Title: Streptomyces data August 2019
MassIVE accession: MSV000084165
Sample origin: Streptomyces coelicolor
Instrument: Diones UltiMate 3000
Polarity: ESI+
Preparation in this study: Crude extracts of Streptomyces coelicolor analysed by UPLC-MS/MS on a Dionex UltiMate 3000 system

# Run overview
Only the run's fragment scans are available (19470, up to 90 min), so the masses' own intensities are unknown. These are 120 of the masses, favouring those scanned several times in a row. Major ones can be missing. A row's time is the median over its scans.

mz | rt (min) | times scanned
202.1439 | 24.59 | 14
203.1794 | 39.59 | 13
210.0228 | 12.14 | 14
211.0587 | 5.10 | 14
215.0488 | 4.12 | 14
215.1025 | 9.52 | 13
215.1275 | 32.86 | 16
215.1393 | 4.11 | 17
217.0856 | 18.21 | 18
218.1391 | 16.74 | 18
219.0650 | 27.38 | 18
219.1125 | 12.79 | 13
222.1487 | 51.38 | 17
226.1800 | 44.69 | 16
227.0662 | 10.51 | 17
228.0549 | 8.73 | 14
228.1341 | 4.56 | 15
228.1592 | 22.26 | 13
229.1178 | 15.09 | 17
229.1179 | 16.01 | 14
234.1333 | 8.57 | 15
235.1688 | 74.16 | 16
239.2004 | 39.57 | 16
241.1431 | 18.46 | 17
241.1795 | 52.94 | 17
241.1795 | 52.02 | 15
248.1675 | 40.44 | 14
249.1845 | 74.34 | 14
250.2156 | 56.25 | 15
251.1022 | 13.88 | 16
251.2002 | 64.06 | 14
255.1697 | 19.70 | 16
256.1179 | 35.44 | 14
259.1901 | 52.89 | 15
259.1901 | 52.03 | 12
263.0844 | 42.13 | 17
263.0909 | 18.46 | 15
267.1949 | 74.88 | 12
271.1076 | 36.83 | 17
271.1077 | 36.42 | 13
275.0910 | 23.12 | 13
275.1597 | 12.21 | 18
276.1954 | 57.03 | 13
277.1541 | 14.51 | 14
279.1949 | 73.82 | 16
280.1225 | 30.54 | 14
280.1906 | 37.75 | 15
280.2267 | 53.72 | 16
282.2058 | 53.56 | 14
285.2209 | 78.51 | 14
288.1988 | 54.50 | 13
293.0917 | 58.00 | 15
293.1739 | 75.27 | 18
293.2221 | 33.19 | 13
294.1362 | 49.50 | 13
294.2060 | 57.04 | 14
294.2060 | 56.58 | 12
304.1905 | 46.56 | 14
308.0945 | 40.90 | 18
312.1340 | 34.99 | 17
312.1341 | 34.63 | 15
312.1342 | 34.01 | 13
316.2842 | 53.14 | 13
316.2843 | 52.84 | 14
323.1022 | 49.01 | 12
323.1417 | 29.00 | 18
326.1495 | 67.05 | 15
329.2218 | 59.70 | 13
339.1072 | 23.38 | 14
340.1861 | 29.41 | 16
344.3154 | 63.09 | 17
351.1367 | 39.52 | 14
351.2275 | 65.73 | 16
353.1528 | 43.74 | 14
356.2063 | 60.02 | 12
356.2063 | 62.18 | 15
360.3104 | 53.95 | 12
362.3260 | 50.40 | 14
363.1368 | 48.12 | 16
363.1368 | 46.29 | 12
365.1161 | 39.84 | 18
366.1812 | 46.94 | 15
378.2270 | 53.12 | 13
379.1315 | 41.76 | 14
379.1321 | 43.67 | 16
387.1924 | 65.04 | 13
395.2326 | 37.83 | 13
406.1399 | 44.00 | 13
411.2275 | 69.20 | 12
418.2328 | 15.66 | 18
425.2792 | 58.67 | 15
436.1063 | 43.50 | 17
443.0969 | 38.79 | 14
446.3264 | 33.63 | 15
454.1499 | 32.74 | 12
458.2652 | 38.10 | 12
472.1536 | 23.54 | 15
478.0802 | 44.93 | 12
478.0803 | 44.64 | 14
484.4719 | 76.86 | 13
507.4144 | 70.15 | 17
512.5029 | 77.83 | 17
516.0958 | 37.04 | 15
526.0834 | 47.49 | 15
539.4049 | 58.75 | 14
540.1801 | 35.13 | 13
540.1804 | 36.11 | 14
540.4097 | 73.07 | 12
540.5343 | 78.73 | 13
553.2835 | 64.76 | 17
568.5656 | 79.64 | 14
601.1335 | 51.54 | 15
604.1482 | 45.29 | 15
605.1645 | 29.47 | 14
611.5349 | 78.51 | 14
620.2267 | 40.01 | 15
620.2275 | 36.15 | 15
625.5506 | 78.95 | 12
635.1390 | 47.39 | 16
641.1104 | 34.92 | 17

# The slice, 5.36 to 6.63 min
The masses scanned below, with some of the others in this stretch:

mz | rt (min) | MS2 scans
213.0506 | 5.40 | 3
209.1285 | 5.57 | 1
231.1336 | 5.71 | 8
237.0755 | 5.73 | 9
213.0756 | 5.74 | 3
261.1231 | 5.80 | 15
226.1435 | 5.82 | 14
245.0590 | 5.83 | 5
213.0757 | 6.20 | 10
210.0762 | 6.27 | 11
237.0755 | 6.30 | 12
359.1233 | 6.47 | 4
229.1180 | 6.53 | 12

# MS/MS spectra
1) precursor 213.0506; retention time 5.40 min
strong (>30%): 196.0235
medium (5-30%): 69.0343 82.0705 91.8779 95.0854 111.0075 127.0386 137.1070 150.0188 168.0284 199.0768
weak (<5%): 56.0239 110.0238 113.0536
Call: Likely formula C8H8N2O5 ([M+H]+, ion C8H9N2O5+).
Peaks: 196.0235 C8H6NO5+; 168.0284 C7H6NO4+; 150.0188 C7H4NO3+; 127.0386 C6H7O3+; 111.0075 C5H3O3+; 110.0238 C5H4NO2+; 69.0343 C4H5O+

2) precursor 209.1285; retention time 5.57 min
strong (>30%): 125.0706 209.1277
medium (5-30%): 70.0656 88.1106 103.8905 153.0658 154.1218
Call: Ion formula C11H17N2O2+; adduct and structure open.
Peaks: 209.1277 precursor; 154.1218 C9H16NO+; 153.0658 C7H9N2O2+; 125.0706 C6H9N2O+; 70.0656 C4H8N+

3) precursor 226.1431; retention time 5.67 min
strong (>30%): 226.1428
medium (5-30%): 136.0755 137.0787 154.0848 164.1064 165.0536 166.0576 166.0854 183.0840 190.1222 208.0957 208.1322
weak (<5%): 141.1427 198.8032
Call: Likely formula C12H19NO3 ([M+H]+, ion C12H20NO3+).
Peaks: 226.1428 precursor; 208.1322 C12H18NO2+; 190.1222 C12H16NO+; 166.0854 C9H12NO2+; 164.1064 C10H14NO+; 154.0848 C8H12NO2+; 136.0755 C8H10NO+

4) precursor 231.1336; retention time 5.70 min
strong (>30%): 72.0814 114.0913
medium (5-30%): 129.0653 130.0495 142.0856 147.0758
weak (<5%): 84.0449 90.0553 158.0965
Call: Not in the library, but it fragments like a known compound (CCCC(=O)NC(CCC(N)=O)C(=O)O) offset by +14.0157 = +CH2. That gives C10H18N2O4 ([M+H]+). Probably one more CH2 (methylated form or homolog); the site is not known. Treat the relationship as a lead only.
Peaks: 147.0758 C5H11N2O3+; 142.0856 C7H12NO2+; 130.0495 C5H8NO3+; 114.0913 C6H12NO+; 84.0449 C4H6NO+; 72.0814 C4H10N+

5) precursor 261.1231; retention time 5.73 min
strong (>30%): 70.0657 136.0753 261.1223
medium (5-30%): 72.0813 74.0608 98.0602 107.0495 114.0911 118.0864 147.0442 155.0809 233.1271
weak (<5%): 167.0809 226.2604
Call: cyclo(tyrosyl-prolyl), C14H16N2O3, [M+H]+, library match (level 2). SMILES N1=C(O)C2CCCN2C(=O)C1Cc1ccc(O)cc1. Compound class: Organic acids and derivatives > Carboxylic acids and derivatives.
Peaks: 261.1223 precursor; 233.1271 C13H17N2O2+; 155.0809 C7H11N2O2+ (*C1N=C(O)C2CCCN2C1=O); 147.0442 C9H7O2+; 136.0753 C8H10NO+ tyrosine immonium; 107.0495 C7H7O+ hydroxybenzyl; 98.0602 C5H8NO+; 70.0657 C4H8N+ pyrrolinium (proline/pyrrolidine immonium)

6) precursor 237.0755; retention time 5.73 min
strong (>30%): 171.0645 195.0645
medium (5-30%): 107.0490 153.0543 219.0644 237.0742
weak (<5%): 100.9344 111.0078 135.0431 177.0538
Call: Likely formula C12H12O5 ([M+H]+, ion C12H13O5+).
Peaks: 237.0742 precursor; 219.0644 C12H11O4+; 195.0645 C10H11O4+; 177.0538 C10H9O3+; 171.0645 C8H11O4+; 153.0543 C8H9O3+; 107.0490 C7H7O+

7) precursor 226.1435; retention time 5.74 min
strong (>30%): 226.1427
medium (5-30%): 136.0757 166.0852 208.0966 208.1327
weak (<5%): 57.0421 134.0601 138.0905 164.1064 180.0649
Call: Likely formula C12H19NO3 ([M+H]+, ion C12H20NO3+).
Peaks: 226.1427 precursor; 208.1327 C12H18NO2+; 166.0852 C9H12NO2+; 164.1064 C10H14NO+; 138.0905 C8H12NO+; 136.0757 C8H10NO+

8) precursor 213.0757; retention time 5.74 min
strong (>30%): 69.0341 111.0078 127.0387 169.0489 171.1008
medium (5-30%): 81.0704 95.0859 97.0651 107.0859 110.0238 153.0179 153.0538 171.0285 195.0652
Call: Likely formula C10H12O5 ([M+H]+, ion C10H13O5+).
Peaks: 195.0652 C10H11O4+; 171.0285 C7H7O5+; 169.0489 C8H9O4+; 153.0538 C8H9O3+; 153.0179 C7H5O4+; 127.0387 C6H7O3+; 111.0078 C5H3O3+; 107.0859 C8H11+; 97.0651 C6H9O+; 95.0859 C7H11+; 81.0704 C6H9+; 69.0341 C4H5O+
Candidates for C10H12O5 [M+H]+, with the chance of each: CC(O)CC(=O)Cc1cc(O)cc(=O)o1 (in silico) (0.14); something else (0.86)

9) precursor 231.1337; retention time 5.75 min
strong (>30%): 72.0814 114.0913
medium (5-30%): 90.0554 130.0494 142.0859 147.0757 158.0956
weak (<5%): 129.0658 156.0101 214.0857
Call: Likely formula C10H18N2O4 ([M+H]+, ion C10H19N2O4+). Class: Carboxylic acids and derivatives.
Peaks: 147.0757 C5H11N2O3+; 142.0859 C7H12NO2+; 130.0494 C5H8NO3+; 129.0658 C5H9N2O2+; 114.0913 C6H12NO+; 90.0554 C3H8NO2+; 72.0814 C4H10N+

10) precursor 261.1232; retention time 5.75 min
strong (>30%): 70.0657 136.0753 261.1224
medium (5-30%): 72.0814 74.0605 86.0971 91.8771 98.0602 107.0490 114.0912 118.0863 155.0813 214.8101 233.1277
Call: C14H16N2O3, [M+H]+: cyclo(tyrosyl-prolyl) or an isomer (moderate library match). O=C1C(Cc2ccc(O)cc2)N=C(O)C2CCCN12. (Carboxylic acids and derivatives).
Peaks: 261.1224 precursor; 233.1277 C13H17N2O2+; 155.0813 C7H11N2O2+; 136.0753 C8H10NO+; 107.0490 C7H7O+; 98.0602 C5H8NO+; 70.0657 C4H8N+

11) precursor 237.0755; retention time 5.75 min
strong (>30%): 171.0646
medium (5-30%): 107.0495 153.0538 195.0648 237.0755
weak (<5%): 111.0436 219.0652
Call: Likely formula C12H12O5 ([M+H]+, ion C12H13O5+).
Peaks: 237.0755 precursor; 219.0652 C12H11O4+; 195.0648 C10H11O4+; 171.0646 C8H11O4+; 153.0538 C8H9O3+; 111.0436 C6H7O2+; 107.0495 C7H7O+

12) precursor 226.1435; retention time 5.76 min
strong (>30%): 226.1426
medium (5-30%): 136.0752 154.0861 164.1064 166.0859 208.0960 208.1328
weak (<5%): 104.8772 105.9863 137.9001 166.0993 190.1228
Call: Likely formula C12H19NO3 ([M+H]+, ion C12H20NO3+).
Peaks: 226.1426 precursor; 208.1328 C12H18NO2+; 190.1228 C12H16NO+; 166.0993 C10H14O2+•; 166.0859 C9H12NO2+; 164.1064 C10H14NO+; 154.0861 C8H12NO2+; 136.0752 C8H10NO+

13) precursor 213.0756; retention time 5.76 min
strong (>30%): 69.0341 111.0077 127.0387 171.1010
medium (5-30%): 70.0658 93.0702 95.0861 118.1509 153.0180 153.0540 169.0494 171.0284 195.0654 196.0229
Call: Best formula C10H12O5 as [M+H]+; not identified further.
Peaks: 195.0654 C10H11O4+; 171.0284 C7H7O5+; 169.0494 C8H9O4+; 153.0540 C8H9O3+; 153.0180 C7H5O4+; 127.0387 C6H7O3+; 111.0077 C5H3O3+; 95.0861 C7H11+; 93.0702 C7H9+; 69.0341 C4H5O+

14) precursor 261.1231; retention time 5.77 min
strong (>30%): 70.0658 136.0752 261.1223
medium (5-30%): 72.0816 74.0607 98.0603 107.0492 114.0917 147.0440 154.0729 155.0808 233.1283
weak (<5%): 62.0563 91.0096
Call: C14H16N2O3, seen as [M+H]+. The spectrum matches cyclo(tyrosyl-prolyl), OC1=NC(Cc2ccc(O)cc2)C(=O)N2CCCC12 (MSI level 2). Compound class: Carboxylic acids and derivatives.
Peaks: 261.1223 precursor; 233.1283 C13H17N2O2+; 155.0808 C7H11N2O2+ (*C1N=C(O)C2CCCN2C1=O); 147.0440 C9H7O2+; 136.0752 C8H10NO+ tyrosine immonium; 107.0492 C7H7O+ hydroxybenzyl; 98.0603 C5H8NO+; 70.0658 C4H8N+ pyrrolinium (proline/pyrrolidine immonium)

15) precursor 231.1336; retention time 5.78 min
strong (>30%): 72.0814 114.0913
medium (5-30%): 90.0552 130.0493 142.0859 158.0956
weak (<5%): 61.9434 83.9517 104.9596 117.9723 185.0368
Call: Likely formula C10H18N2O4 ([M+H]+, ion C10H19N2O4+). Class: Carboxylic acids and derivatives.
Peaks: 142.0859 C7H12NO2+; 130.0493 C5H8NO3+; 114.0913 C6H12NO+; 90.0552 C3H8NO2+; 72.0814 C4H10N+

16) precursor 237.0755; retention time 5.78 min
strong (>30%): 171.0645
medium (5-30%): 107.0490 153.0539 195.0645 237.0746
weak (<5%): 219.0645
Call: Likely formula C12H12O5 ([M+H]+, ion C12H13O5+).
Peaks: 237.0746 precursor; 219.0645 C12H11O4+; 195.0645 C10H11O4+; 171.0645 C8H11O4+; 153.0539 C8H9O3+; 107.0490 C7H7O+

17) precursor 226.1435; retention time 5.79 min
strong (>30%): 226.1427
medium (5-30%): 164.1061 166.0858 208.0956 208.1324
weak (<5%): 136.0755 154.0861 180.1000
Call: Likely formula C12H19NO3 ([M+H]+, ion C12H20NO3+).
Peaks: 226.1427 precursor; 208.1324 C12H18NO2+; 166.0858 C9H12NO2+; 164.1061 C10H14NO+; 154.0861 C8H12NO2+; 136.0755 C8H10NO+

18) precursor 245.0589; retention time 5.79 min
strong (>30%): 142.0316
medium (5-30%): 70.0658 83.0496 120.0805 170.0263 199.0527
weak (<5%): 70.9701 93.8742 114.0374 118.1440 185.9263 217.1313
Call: Likely formula C9H12N2O4S ([M+H]+, ion C9H13N2O4S+). Class: Carboxylic acids and derivatives.
Peaks: 199.0527 C8H11N2O2S+; 170.0263 C7H8NO2S+; 142.0316 C6H8NOS+; 120.0805 C8H10N+; 114.0374 C5H8NS+; 83.0496 C5H7O+; 70.0658 C4H8N+
Candidates for C9H12N2O4S [M+H]+, with the chance of each: O=C(O)CNC(=O)C1CSC2CCC(=O)N21 (in silico) (0.13); Cc1sc(=O)n(CC(=O)NCC(=O)O)c1C (0.06); something else (0.81)

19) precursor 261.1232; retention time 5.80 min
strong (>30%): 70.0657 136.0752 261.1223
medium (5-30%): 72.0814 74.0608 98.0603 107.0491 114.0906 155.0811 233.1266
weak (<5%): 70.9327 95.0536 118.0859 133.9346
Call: C14H16N2O3, seen as [M+H]+. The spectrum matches cyclo(tyrosyl-prolyl), O=C1C(Cc2ccc(O)cc2)N=C(O)C2CCCN12 (MSI level 2). Class: Organic acids and derivatives / Carboxylic acids and derivatives.
Peaks: 261.1223 precursor; 233.1266 C13H17N2O2+; 155.0811 C7H11N2O2+ (*C1N=C(O)C2CCCN2C1=O); 136.0752 C8H10NO+ tyrosine immonium; 107.0491 C7H7O+ hydroxybenzyl; 98.0603 C5H8NO+; 70.0657 C4H8N+ pyrrolinium (proline/pyrrolidine immonium)

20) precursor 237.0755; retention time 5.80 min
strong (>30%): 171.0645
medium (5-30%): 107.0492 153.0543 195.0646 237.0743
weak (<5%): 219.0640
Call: Likely formula C12H12O5 ([M+H]+, ion C12H13O5+).
Peaks: 237.0743 precursor; 219.0640 C12H11O4+; 195.0646 C10H11O4+; 171.0645 C8H11O4+; 153.0543 C8H9O3+; 107.0492 C7H7O+

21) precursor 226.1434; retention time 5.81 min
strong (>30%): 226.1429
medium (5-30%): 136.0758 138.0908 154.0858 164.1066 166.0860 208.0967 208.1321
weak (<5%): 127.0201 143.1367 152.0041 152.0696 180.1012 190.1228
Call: Likely formula C12H19NO3 ([M+H]+, ion C12H20NO3+).
Peaks: 226.1429 precursor; 208.1321 C12H18NO2+; 190.1228 C12H16NO+; 180.1012 C10H14NO2+; 166.0860 C9H12NO2+; 164.1066 C10H14NO+; 154.0858 C8H12NO2+; 152.0696 C8H10NO2+; 138.0908 C8H12NO+; 136.0758 C8H10NO+

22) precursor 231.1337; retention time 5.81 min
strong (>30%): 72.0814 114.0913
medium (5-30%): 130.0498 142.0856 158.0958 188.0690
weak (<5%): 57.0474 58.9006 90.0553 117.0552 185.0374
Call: Likely formula C10H18N2O4 ([M+H]+, ion C10H19N2O4+). Class: Carboxylic acids and derivatives.
Peaks: 142.0856 C7H12NO2+; 130.0498 C5H8NO3+; 117.0552 C5H9O3+; 114.0913 C6H12NO+; 90.0553 C3H8NO2+; 72.0814 C4H10N+

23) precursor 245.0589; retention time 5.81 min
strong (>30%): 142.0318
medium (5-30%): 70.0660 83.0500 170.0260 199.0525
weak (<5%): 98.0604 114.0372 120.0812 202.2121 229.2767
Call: Likely formula C9H12N2O4S ([M+H]+, ion C9H13N2O4S+). Class: Carboxylic acids and derivatives.
Peaks: 199.0525 C8H11N2O2S+; 170.0260 C7H8NO2S+; 142.0318 C6H8NOS+; 120.0812 C8H10N+; 114.0372 C5H8NS+; 83.0500 C5H7O+; 70.0660 C4H8N+
Candidates for C9H12N2O4S [M+H]+, with the chance of each: O=C(O)CNC(=O)C1CSC2CCC(=O)N21 (in silico) (0.13); Cc1sc(=O)n(CC(=O)NCC(=O)O)c1C (0.06); something else (0.81)

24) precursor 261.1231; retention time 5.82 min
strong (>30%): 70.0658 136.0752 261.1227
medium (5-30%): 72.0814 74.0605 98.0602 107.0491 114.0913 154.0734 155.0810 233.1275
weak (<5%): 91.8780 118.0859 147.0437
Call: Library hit: cyclo(tyrosyl-prolyl); C14H16N2O3; [M+H]+; O=C1C(Cc2ccc(O)cc2)N=C(O)C2CCCN12. (Organic acids and derivatives > Carboxylic acids and derivatives).
Peaks: 261.1227 precursor; 233.1275 C13H17N2O2+; 155.0810 C7H11N2O2+ (*C1N=C(O)C2CCCN2C1=O); 147.0437 C9H7O2+; 136.0752 C8H10NO+ tyrosine immonium; 107.0491 C7H7O+ hydroxybenzyl; 98.0602 C5H8NO+; 70.0658 C4H8N+ pyrrolinium (proline/pyrrolidine immonium)

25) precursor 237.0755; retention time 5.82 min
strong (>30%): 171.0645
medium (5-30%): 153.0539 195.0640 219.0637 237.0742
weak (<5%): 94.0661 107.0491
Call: Likely formula C12H12O5 ([M+H]+, ion C12H13O5+).
Peaks: 237.0742 precursor; 219.0637 C12H11O4+; 195.0640 C10H11O4+; 171.0645 C8H11O4+; 153.0539 C8H9O3+; 107.0491 C7H7O+

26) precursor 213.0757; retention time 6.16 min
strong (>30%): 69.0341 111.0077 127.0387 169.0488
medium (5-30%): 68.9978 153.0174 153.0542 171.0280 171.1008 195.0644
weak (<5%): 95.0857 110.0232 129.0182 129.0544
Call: Likely formula C10H12O5 ([M+H]+, ion C10H13O5+).
Peaks: 195.0644 C10H11O4+; 171.0280 C7H7O5+; 169.0488 C8H9O4+; 153.0542 C8H9O3+; 153.0174 C7H5O4+; 129.0544 C6H9O3+; 129.0182 C5H5O4+; 127.0387 C6H7O3+; 111.0077 C5H3O3+; 95.0857 C7H11+; 69.0341 C4H5O+; 68.9978 C3HO2+
Candidates for C10H12O5 [M+H]+, with the chance of each: CC(O)CC(=O)Cc1cc(O)cc(=O)o1 (in silico) (0.14); something else (0.86)

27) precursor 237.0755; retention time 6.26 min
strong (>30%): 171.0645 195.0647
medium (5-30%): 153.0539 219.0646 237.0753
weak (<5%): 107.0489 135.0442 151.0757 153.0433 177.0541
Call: Likely formula C12H12O5 ([M+H]+, ion C12H13O5+).
Peaks: 237.0753 precursor; 219.0646 C12H11O4+; 195.0647 C10H11O4+; 177.0541 C10H9O3+; 171.0645 C8H11O4+; 153.0539 C8H9O3+

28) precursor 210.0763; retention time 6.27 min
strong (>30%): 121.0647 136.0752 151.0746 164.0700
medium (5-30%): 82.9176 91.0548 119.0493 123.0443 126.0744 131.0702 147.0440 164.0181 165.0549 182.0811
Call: Likely formula C10H11NO4 ([M+H]+, ion C10H12NO4+). Class: Carboxylic acids and derivatives.
Peaks: 182.0811 C9H12NO3+; 165.0549 C9H9O3+; 164.0700 C9H10NO2+; 151.0746 C9H11O2+; 147.0440 C9H7O2+; 136.0752 C8H10NO+; 123.0443 C7H7O2+; 121.0647 C8H9O+; 119.0493 C8H7O+; 91.0548 C7H7+
Candidates for C10H11NO4 [M+H]+, with the chance of each: N-Formyl-tyrosine, O=CNC(Cc1ccc(O)cc1)C(=O)O (0.45); something else (0.55)

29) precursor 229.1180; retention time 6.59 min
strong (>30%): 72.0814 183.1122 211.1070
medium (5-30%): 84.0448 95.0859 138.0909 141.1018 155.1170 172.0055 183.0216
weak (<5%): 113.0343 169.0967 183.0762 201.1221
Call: Likely formula C10H16N2O4 ([M+H]+, ion C10H17N2O4+). Class: Carboxylic acids and derivatives.
Peaks: 211.1070 C10H15N2O3+; 201.1221 C9H17N2O3+; 183.1122 C9H15N2O2+; 183.0762 C8H11N2O3+; 155.1170 C8H15N2O+; 141.1018 C7H13N2O+; 138.0909 C8H12NO+; 95.0859 C7H11+; 84.0448 C4H6NO+; 72.0814 C4H10N+
Candidates for C10H16N2O4 [M+H]+, with the chance of each: 3-(3,6-dioxo-5-propan-2-ylpiperazin-2-yl)propanoic acid, CC(C)C1NC(=O)C(CCC(=O)O)NC1=O (0.48); Pyroglutamylvaline, CC(C)C(NC(=O)C1CCC(=O)N1)C(=O)O (0.08); something else (0.44)

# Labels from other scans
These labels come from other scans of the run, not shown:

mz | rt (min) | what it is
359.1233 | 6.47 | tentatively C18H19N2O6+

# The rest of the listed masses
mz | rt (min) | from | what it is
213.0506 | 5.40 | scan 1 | probably C8H8N2O5 [M+H]+
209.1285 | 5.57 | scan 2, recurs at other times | C11H17N2O2+ (perhaps background, or a peak's tail)
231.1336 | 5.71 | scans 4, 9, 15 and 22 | probably C10H18N2O4 [M+H]+
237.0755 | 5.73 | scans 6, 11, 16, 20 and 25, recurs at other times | probably C12H12O5 [M+H]+ (perhaps background, or a peak's tail)
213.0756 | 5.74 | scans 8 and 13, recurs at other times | probably C10H12O5 [M+H]+ (perhaps background, or a peak's tail)
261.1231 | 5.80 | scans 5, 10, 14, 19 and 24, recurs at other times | putatively cyclo(tyrosyl-prolyl), C14H16N2O3 [M+H]+ (perhaps background, or a peak's tail)
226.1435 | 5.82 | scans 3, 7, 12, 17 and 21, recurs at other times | probably C12H19NO3 [M+H]+ (perhaps background, or a peak's tail)
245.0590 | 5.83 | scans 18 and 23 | probably C9H12N2O4S [M+H]+
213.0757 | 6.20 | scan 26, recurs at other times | probably C10H12O5 [M+H]+ (perhaps background, or a peak's tail)
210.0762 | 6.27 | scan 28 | probably C10H11NO4 [M+H]+
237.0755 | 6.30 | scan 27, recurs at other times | probably C12H12O5 [M+H]+ (perhaps background, or a peak's tail)
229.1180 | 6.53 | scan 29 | probably C10H16N2O4 [M+H]+